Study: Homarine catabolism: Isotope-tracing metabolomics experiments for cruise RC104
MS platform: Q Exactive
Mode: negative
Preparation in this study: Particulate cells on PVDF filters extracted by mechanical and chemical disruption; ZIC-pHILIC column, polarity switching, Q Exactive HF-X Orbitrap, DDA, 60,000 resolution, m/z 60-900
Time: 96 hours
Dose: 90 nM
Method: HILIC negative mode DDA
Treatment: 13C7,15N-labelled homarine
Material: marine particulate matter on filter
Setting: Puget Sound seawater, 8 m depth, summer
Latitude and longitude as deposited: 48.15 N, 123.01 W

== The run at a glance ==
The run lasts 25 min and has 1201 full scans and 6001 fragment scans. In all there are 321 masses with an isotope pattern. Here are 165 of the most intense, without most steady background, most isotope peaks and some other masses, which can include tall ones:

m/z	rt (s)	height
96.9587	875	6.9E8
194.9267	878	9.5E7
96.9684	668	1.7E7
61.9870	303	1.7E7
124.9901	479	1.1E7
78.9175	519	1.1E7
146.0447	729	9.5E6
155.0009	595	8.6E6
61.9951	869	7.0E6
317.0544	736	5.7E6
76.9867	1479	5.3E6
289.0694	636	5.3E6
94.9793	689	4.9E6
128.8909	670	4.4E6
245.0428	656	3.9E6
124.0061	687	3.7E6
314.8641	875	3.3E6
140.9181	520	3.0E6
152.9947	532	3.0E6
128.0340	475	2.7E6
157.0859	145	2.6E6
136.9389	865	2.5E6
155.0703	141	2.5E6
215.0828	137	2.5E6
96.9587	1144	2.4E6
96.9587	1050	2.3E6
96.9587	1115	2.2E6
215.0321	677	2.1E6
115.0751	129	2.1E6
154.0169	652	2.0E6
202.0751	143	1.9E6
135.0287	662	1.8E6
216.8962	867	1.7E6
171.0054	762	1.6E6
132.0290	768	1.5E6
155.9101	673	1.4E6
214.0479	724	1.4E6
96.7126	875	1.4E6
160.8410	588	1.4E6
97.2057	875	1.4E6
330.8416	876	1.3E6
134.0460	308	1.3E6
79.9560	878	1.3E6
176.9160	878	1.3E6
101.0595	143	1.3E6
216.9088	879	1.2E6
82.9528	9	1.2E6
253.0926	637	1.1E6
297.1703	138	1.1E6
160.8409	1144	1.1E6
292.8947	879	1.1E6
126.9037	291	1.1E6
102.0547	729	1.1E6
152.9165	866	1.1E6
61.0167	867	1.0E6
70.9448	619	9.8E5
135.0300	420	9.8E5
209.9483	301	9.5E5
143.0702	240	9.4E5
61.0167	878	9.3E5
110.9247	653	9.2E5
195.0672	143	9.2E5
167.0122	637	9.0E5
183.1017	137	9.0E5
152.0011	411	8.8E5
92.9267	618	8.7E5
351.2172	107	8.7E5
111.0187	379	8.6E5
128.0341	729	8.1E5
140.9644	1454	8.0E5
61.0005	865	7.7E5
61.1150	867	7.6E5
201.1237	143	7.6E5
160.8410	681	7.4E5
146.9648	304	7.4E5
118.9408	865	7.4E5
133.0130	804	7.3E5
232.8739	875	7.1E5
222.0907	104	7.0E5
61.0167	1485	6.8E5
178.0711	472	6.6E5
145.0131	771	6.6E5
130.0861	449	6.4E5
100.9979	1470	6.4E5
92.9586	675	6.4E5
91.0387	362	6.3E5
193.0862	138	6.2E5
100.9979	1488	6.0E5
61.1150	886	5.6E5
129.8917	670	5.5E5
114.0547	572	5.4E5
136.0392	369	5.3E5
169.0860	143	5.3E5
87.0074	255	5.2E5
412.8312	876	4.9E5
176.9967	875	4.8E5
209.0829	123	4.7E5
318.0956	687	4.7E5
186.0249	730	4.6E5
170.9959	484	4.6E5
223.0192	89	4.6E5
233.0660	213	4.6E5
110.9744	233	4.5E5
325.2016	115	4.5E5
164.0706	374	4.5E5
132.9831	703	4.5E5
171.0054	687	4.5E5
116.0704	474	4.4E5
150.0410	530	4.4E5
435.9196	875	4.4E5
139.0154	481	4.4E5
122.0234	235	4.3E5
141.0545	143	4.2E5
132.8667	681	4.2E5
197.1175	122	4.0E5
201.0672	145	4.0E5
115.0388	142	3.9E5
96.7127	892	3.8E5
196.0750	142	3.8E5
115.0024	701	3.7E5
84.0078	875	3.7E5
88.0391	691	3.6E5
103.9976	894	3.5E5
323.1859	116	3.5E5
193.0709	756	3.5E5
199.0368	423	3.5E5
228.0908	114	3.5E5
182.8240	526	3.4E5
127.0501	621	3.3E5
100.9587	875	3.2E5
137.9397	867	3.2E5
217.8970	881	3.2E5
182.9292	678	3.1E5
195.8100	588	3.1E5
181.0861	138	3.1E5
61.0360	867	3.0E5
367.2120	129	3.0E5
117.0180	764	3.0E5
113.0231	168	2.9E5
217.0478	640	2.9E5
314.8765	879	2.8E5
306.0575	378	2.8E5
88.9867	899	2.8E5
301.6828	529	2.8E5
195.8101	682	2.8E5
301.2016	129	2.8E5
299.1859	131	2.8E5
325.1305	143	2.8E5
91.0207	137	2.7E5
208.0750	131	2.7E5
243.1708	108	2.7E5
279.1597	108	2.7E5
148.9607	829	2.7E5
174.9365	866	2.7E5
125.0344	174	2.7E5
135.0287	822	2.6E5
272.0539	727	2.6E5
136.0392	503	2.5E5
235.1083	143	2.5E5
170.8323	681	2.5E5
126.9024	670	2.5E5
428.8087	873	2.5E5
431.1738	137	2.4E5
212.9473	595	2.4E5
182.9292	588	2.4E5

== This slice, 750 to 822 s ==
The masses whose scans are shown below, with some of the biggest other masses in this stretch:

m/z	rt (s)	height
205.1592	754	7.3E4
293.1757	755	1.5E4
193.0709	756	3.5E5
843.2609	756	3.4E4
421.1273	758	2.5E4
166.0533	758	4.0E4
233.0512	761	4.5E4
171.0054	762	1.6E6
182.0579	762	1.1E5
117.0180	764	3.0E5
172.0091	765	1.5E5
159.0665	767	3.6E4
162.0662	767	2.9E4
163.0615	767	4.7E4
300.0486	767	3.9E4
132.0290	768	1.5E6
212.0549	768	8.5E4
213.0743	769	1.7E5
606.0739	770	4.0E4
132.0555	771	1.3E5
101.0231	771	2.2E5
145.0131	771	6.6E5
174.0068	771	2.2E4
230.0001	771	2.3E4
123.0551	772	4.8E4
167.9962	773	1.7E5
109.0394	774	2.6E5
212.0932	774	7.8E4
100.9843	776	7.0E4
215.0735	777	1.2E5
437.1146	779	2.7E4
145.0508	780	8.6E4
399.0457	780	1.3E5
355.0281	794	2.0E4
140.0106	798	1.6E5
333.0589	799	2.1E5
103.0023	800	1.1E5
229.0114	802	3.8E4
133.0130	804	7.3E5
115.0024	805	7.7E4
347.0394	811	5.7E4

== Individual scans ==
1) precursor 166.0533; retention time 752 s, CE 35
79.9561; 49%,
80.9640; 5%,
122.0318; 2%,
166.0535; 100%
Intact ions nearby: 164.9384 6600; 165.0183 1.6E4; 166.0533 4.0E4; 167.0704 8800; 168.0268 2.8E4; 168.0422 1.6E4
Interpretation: Candidate ion formulas, none certain: C5H12NO3S- 0.42.

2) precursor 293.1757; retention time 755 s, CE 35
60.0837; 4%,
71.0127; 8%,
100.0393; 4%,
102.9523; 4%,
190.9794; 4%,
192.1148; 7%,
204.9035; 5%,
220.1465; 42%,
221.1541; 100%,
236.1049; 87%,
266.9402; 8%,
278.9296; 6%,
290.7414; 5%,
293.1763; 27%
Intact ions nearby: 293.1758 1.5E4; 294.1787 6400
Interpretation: Ion formula probably C17H25O4-. The call may need more than this one scan.

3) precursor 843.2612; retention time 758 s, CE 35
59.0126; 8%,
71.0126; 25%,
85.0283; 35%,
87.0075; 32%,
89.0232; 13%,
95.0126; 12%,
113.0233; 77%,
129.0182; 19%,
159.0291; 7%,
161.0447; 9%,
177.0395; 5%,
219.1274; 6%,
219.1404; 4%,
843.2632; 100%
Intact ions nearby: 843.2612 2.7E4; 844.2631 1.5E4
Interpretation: By mass alone: 113.0233 C5H5O3-, 95.0126 C5H3O2-, 89.0232 C3H5O3-, 87.0075 C3H3O3-, 85.0283 C4H5O2-, 71.0126 C3H3O2-, 59.0126 C2H3O2-. Often a marker: 113.0233 (hexuronic acid or hexose fragment), 89.0232 (lactate); isomers are possible.

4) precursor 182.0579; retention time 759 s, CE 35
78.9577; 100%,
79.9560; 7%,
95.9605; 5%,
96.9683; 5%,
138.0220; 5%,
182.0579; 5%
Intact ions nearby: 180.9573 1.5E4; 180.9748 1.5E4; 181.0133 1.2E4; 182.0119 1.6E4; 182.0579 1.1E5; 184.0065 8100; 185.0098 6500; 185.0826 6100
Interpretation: Likely inorganic or metal-containing ion.

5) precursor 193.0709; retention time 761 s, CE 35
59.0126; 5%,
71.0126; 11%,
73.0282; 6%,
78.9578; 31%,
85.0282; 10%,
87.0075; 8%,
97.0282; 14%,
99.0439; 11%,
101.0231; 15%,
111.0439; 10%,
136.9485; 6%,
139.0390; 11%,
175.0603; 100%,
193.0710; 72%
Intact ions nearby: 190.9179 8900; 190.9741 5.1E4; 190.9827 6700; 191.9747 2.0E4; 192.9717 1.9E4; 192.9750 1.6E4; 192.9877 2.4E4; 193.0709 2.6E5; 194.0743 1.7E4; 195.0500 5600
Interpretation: Likely formula C7H14O6 ([M-H]-, ion C7H13O6-). Class: Organooxygen compounds.
Peak formulas, by exact mass:
- 193.0710 = C7H13O6- (precursor)
- 175.0603 = C7H11O5- (H2O lost)
- 139.0390 = C7H7O3- (3 H2O lost)
- 111.0439 = C6H7O2-
- 101.0231 = C4H5O3- (C3H8O3 lost)
- 99.0439 = C5H7O2- (C2H6O4 lost)
- 97.0282 = C5H5O2-
- 87.0075 = C3H3O3-
- 85.0282 = C4H5O2-
- 73.0282 = C3H5O2-
- 71.0126 = C3H3O2-
- 59.0126 = C2H3O2-

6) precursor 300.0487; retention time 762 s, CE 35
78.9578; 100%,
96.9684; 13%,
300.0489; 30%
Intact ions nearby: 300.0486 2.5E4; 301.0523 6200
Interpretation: Neutral losses: C8H13NO5 to 96.9684.

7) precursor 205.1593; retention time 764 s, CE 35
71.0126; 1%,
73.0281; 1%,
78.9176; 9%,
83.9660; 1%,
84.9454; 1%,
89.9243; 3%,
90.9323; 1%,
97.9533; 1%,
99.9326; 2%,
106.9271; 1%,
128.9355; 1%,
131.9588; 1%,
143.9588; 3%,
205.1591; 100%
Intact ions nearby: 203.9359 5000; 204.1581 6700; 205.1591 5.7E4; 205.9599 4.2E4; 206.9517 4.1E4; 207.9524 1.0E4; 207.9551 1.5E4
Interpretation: No confident match or formula.

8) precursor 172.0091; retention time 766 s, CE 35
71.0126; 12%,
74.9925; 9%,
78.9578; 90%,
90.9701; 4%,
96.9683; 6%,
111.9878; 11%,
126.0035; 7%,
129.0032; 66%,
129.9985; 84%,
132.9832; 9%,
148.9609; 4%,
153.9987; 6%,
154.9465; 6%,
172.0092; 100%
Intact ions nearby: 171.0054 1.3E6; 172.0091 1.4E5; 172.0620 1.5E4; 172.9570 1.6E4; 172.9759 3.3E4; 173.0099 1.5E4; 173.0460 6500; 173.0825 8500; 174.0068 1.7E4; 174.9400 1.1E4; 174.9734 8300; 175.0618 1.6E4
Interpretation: Composition C3H8O6P-; not identified further. What was isolated is the M+1 isotope of that ion.

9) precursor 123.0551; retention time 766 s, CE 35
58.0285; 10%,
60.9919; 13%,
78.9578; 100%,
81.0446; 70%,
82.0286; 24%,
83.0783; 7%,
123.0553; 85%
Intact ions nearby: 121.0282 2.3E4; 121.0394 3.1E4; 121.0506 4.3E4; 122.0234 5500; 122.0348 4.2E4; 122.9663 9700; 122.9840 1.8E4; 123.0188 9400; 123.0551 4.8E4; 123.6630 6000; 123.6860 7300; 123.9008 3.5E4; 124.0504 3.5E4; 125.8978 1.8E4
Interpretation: Neutral losses: C2H2O to 81.0446. By mass alone: 82.0286 C4H4NO-, 81.0446 C4H5N2-.

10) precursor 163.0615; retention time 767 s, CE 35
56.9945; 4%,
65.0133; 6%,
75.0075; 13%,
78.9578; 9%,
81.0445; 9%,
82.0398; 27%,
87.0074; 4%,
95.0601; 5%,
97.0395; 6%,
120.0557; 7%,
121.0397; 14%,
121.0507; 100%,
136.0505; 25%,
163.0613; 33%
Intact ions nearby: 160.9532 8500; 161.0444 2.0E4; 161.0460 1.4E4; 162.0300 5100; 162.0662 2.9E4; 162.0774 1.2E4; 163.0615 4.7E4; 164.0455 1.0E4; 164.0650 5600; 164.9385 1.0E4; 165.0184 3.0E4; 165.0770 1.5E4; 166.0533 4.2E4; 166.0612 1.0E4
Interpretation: Ion formula probably C7H7N4O-. Another ion of the same compound would help confirm this.
Peak formulas, by exact mass:
- 163.0613 = C7H7N4O- (precursor)
- 136.0505 = C6H6N3O- (HCN lost)
- 121.0507 = C5H5N4- (C2H2O lost)
- 121.0397 = C6H5N2O- (CH2N2 lost)
- 120.0557 = C6H6N3- (HNCO lost)
- 97.0395 = C4H5N2O- (C3H2N2 lost)
- 95.0601 = C5H7N2- (C2N2O lost)
- 82.0398 = C3H4N3- (C4H3NO lost)
- 81.0445 = C4H5N2- (C3H2N2O lost)
- 65.0133 = C3HN2- (C4H6N2O lost)

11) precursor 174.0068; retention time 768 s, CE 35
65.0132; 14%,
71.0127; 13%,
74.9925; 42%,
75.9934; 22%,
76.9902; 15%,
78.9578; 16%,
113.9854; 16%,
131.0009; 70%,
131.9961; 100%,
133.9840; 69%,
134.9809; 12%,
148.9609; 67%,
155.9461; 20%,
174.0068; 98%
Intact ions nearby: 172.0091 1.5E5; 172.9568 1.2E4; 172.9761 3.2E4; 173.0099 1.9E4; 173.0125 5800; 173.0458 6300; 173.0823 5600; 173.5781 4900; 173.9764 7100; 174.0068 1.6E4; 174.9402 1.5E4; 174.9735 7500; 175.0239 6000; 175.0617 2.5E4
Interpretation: Neutral losses: C2H2O to 131.9961, HNCO to 131.0009, C2H4O2 to 113.9854. By mass alone: 71.0127 C3H3O2-.

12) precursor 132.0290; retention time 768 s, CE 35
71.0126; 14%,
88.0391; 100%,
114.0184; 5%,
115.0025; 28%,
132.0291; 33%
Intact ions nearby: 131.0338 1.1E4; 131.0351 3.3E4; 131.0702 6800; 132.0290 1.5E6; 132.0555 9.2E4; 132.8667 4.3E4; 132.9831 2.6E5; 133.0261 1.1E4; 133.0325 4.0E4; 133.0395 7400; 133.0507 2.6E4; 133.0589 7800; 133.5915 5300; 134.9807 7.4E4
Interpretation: C4H7NO4, seen as [M-H]-; assigned to Aspartic acid, NC(CC(=O)O)C(=O)O. Class: Carboxylic acids and derivatives.
Peak formulas, by exact mass:
- 132.0291 = C4H6NO4- (precursor)
- 115.0025 = C4H3O4- (NH3 lost)
- 114.0184 = C4H4NO3- (H2O lost)
- 88.0391 = C3H6NO2- (CO2 lost)
- 71.0126 = C3H3O2- (CH3NO2 lost)
Ranked candidates for C4H7NO4 [M-H]-:
- Aspartic acid, NC(CC(=O)O)C(=O)O, p=97%
- not listed, p=3%

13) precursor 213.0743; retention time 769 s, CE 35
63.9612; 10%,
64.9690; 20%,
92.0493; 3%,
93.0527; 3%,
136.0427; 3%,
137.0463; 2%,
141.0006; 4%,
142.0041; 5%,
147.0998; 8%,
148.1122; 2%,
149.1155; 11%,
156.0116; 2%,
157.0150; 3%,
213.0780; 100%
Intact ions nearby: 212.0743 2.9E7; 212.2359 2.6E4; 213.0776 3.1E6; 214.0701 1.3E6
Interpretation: By mass alone: 92.0493 C6H6N-. The spectrum may be mixed.

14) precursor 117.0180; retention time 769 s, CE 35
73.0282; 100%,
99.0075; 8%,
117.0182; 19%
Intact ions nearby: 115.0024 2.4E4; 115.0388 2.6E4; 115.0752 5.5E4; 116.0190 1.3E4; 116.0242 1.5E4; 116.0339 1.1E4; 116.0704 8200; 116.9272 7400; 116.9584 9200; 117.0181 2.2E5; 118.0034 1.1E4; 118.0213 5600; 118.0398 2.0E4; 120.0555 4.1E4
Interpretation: Neutral losses: CO2 to 73.0282. By mass alone: 99.0075 C4H3O3-, 73.0282 C3H5O2-.

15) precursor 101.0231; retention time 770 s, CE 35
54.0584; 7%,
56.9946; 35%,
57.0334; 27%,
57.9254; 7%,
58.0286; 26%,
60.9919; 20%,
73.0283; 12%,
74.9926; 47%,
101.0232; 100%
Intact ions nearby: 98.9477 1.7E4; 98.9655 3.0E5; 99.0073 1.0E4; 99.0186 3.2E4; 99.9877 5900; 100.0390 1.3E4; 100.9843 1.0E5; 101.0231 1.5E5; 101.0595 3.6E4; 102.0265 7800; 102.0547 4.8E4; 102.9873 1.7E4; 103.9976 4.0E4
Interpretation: Likely formula C4H6O3 ([M-H]-, ion C4H5O3-).

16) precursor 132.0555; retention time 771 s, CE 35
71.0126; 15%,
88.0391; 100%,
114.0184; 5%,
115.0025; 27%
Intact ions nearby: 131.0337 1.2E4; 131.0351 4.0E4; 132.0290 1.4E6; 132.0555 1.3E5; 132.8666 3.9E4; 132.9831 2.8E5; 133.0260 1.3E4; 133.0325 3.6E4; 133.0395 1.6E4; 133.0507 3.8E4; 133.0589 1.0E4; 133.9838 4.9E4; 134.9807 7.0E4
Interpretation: Unknown. The spectrum may be mixed.

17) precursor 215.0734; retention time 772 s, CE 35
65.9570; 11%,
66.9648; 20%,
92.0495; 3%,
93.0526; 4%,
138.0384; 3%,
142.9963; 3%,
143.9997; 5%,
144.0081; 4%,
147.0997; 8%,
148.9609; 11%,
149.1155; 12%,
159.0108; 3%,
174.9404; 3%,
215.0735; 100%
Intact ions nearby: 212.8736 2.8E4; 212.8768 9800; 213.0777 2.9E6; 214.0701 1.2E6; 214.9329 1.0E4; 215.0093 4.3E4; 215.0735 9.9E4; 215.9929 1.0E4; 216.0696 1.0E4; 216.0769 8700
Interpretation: Unassigned.

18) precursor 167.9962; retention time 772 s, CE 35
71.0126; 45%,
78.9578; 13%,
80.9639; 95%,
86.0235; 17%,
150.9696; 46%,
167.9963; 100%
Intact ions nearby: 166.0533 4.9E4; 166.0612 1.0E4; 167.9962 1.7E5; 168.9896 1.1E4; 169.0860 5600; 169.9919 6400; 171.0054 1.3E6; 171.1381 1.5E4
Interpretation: Likely cysteic acid, NC(CS(=O)(=O)O)C(=O)O (C3H7NO5S, [M-H]-). Class: Carboxylic acids and derivatives.
Peak formulas, by exact mass:
- 167.9963 = C3H6NO5S- (precursor)
- 150.9696 = C3H3O5S- (NH3 lost)
- 86.0235 = C3H4NO2- (H2O3S lost)
- 80.9639 = HO3S- (C3H5NO2 lost)
- 71.0126 = C3H3O2- (H3NO3S lost)
Ranked candidates for C3H7NO5S [M-H]-:
- cysteic acid, NC(CS(=O)(=O)O)C(=O)O, p=80%
- not listed, p=20%

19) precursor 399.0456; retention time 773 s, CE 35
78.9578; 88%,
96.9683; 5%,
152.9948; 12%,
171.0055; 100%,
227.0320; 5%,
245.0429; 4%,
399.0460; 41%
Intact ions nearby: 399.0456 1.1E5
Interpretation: [M-H]- of C9H22O13P2; best candidate, uncertain: bis(glycerophospho)glycerol, O=P(O)(OCC(O)CO)OCC(O)COP(=O)(O)OCC(O)CO.
Peak formulas, by exact mass:
- 399.0460 = C9H21O13P2- (precursor)
- 171.0055 = C3H8O6P-
- 152.9948 = C3H6O5P-
- 96.9683 = H2O4P-
- 78.9578 = O3P-
Ranked candidates for C9H22O13P2 [M-H]-:
- bis(glycerophospho)glycerol, O=P(O)(OCC(O)CO)OCC(O)COP(=O)(O)OCC(O)CO, p=68%
- O=P(O)(OCC(O)CO)OP(=O)(OCC(O)CO)OCC(O)CO, p=6%
- not listed, p=26%

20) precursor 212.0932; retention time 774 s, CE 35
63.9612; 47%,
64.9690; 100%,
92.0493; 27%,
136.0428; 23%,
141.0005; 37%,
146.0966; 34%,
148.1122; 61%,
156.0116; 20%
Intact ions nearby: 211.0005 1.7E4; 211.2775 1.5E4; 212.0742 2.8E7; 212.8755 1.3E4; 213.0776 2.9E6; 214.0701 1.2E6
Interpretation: By mass alone: 148.1122 C10H14N-, 146.0966 C10H12N-, 92.0493 C6H6N-. The spectrum may be mixed.

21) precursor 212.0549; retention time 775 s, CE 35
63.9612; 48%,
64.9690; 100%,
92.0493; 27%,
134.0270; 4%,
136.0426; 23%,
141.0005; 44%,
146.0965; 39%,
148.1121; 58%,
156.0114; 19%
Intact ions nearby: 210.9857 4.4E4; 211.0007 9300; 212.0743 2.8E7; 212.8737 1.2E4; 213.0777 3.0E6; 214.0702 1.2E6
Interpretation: Ion formula probably C9H10NO5-. The call may need more than this one scan. The spectrum may be mixed.

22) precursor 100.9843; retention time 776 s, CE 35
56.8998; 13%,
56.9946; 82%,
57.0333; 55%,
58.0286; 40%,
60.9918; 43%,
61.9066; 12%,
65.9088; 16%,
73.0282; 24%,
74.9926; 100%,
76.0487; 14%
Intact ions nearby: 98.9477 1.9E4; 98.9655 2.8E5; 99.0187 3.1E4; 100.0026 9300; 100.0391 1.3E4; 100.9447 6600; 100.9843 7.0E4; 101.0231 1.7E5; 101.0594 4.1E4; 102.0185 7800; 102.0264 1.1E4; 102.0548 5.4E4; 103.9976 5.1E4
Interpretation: Neutral losses: CO2 to 56.9946. The spectrum may be mixed.

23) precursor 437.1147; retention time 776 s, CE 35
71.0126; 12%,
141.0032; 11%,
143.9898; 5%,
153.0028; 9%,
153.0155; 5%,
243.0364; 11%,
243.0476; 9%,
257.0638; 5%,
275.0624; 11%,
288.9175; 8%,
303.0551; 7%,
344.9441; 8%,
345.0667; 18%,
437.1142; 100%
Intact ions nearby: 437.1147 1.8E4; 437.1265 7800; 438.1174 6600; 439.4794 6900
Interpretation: By mass alone: 71.0126 C3H3O2-.

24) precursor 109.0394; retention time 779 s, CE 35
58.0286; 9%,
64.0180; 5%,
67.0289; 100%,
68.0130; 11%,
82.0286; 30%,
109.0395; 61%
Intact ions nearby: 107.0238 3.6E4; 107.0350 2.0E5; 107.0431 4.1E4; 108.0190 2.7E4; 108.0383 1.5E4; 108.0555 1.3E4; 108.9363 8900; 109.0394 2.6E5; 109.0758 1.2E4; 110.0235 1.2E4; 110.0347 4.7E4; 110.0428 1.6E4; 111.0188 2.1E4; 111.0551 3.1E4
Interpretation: Neutral losses: HCN to 82.0286, C2H2O to 67.0289. By mass alone: 82.0286 C4H4NO-, 68.0130 C3H2NO-, 67.0289 C3H3N2-, 64.0180 C4H2N-.

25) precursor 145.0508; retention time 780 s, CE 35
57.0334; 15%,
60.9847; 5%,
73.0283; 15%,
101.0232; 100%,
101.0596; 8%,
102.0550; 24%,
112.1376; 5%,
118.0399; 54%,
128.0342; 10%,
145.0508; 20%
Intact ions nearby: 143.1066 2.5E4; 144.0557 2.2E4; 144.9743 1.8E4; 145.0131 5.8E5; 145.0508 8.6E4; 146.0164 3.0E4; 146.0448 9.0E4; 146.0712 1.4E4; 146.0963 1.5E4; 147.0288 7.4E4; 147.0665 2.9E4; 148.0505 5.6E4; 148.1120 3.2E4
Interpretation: Ion formula probably C7H5N4-. This scan alone may not settle the call. Much of the strong signal is not assigned to this ion. The spectrum may be mixed.

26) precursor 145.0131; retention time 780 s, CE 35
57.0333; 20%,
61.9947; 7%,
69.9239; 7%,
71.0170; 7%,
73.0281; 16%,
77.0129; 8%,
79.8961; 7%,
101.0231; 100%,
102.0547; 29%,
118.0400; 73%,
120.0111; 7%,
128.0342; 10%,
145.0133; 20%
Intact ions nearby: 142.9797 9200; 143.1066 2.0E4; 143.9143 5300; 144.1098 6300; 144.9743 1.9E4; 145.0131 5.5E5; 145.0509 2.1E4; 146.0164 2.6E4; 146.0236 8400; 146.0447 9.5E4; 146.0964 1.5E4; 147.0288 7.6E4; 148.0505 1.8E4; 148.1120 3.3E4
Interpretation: Composition C5H5O5-; not identified further. This scan alone may not settle the call.
Peak formulas, by exact mass:
- 145.0133 = C5H5O5- (precursor)
- 101.0231 = C4H5O3- (CO2 lost)
- 73.0281 = C3H5O2- (C2O3 lost)
- 57.0333 = C3H5O- (C2O4 lost)
Ranked candidates for C5H6O5 [M-H]-:
- Alpha-ketoglutaric acid, O=C(O)CCC(=O)C(=O)O, p=23%
- Acetonedicarboxylic acid, O=C(O)CC(=O)CC(=O)O, p=5%
- not listed, p=72%

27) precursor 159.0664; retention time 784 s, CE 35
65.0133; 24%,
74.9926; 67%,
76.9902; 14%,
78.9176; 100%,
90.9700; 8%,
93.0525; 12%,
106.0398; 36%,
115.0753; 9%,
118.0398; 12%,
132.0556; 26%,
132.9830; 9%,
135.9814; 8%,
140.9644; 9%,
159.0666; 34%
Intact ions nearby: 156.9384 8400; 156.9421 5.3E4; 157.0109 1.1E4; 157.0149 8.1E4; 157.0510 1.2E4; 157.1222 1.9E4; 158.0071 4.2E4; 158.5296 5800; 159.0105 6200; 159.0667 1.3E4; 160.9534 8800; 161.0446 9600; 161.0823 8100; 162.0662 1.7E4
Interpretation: Ion formula probably C8H7N4-. The call may need more than this one scan. Much of the strong signal is not assigned to this ion.

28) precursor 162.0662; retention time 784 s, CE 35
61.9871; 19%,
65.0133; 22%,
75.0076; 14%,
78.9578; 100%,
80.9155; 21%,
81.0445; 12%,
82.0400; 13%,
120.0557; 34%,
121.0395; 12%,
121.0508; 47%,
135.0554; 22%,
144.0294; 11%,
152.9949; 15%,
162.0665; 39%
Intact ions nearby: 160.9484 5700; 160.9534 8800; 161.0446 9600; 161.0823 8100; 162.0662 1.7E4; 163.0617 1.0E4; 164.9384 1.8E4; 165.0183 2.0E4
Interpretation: Neutral losses: C2H2O to 120.0557. By mass alone: 81.0445 C4H5N2-.

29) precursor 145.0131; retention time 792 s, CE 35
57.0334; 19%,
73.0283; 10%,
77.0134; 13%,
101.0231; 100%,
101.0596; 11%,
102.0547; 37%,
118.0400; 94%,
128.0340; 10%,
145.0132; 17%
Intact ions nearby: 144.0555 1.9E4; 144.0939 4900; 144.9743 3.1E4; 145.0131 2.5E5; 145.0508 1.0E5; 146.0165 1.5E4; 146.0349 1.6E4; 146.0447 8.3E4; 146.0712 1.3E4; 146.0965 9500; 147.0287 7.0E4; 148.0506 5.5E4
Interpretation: Ion formula probably C5H5O5-. This scan alone may not settle the call.

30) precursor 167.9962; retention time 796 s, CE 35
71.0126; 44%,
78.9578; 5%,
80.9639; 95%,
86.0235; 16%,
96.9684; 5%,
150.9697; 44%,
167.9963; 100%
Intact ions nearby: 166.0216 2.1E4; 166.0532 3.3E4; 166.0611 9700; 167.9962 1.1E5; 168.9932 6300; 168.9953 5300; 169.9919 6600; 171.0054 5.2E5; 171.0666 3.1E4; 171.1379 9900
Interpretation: Likely cysteic acid, NC(CS(=O)(=O)O)C(=O)O (C3H7NO5S, [M-H]-). Class: Carboxylic acids and derivatives.
Peak formulas, by exact mass:
- 167.9963 = C3H6NO5S- (precursor)
- 150.9697 = C3H3O5S- (NH3 lost)
- 86.0235 = C3H4NO2- (H2O3S lost)
- 80.9639 = HO3S- (C3H5NO2 lost)
- 71.0126 = C3H3O2- (H3NO3S lost)
Ranked candidates for C3H7NO5S [M-H]-:
- cysteic acid, NC(CS(=O)(=O)O)C(=O)O, p=80%
- not listed, p=20%

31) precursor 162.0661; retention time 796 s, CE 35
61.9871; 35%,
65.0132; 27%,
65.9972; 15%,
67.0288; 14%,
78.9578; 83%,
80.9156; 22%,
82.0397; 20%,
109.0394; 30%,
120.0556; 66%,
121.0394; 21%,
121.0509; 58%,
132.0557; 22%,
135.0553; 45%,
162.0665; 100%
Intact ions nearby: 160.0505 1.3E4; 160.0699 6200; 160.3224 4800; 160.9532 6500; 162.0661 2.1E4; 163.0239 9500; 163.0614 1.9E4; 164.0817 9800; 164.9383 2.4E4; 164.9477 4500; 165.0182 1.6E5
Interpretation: Neutral losses: C2H2O to 120.0556. By mass alone: 109.0394 C5H5N2O-, 82.0397 C3H4N3-, 67.0288 C3H3N2-.

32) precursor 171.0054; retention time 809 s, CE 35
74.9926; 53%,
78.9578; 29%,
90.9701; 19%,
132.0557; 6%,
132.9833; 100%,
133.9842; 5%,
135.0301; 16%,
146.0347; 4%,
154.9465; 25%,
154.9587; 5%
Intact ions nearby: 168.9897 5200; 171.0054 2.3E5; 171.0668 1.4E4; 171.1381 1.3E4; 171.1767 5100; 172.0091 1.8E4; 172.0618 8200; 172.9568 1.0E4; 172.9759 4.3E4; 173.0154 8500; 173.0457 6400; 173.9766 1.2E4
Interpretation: Composition C3H8O6P-; not identified further. This scan alone may not settle the call. Much of the strong signal is not assigned to this ion.

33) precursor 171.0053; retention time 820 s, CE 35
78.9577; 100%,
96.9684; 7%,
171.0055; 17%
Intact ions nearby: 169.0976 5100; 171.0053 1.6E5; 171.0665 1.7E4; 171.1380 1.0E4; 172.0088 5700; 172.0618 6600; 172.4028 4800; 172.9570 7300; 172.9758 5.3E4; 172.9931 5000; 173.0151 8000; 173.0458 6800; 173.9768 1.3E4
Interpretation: Ion formula probably C3H8O6P-.
Peak formulas, by exact mass:
- 171.0055 = C3H8O6P- (precursor)
- 96.9684 = H2O4P- (C3H6O2 lost)
- 78.9577 = O3P- (C3H8O3 lost)
Ranked candidates for C3H9O6P [M-H]-:
- Glycerol 3-phosphate, O=P(O)(O)OCC(O)CO, p=41%
- Glycerol 2-phosphate, O=P(O)(O)OC(CO)CO, p=12%
- not listed, p=47%

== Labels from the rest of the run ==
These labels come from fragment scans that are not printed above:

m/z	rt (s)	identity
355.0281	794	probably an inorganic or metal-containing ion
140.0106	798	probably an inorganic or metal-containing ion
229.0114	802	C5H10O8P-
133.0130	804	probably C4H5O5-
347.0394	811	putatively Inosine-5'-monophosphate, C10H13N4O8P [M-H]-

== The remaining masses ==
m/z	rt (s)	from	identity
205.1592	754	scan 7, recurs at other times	no label (perhaps background, or a peak's tail)
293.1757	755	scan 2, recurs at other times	tentatively C17H25O4- (perhaps background, or a peak's tail)
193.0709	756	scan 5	probably C7H14O6 [M-H]-
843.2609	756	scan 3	no label
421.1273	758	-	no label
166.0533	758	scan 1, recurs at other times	no label (perhaps background, or a peak's tail)
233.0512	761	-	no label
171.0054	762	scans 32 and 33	probably C3H8O6P- (the spectrum may be mixed)
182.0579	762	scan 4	probably an inorganic or metal-containing ion
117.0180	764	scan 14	no label
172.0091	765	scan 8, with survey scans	probably an isotope peak of 171.0054
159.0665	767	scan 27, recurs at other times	tentatively C8H7N4- (the spectrum may be mixed) (perhaps background, or a peak's tail)
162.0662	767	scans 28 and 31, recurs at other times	no label (perhaps background, or a peak's tail)
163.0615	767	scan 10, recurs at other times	tentatively C7H7N4O- (perhaps background, or a peak's tail)
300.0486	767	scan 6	no label
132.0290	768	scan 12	Aspartic acid, C4H7NO4 [M-H]-
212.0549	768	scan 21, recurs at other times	tentatively C9H10NO5- (the spectrum may be mixed) (perhaps background, or a peak's tail)
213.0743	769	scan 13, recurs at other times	no label (perhaps background, or a peak's tail)
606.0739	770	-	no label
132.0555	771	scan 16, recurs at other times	no label (perhaps background, or a peak's tail)
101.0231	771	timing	probably an in-source fragment of the molecule that gives 145.0131 (C5H5O5-)
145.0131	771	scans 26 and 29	probably C5H5O5-
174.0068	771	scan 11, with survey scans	probably an isotope peak of 171.0054
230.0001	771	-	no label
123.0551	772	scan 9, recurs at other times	no label (perhaps background, or a peak's tail)
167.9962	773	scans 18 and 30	likely cysteic acid, C3H7NO5S [M-H]-
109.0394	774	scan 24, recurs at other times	no label (perhaps background, or a peak's tail)
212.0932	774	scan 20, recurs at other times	no label (perhaps background, or a peak's tail)
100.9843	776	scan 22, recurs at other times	no label (perhaps background, or a peak's tail)
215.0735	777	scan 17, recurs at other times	no label (perhaps background, or a peak's tail)
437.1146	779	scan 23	no label
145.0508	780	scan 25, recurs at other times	tentatively C7H5N4- (the spectrum may be mixed) (perhaps background, or a peak's tail)
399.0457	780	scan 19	tentatively bis(glycerophospho)glycerol, C9H22O13P2 [M-H]-
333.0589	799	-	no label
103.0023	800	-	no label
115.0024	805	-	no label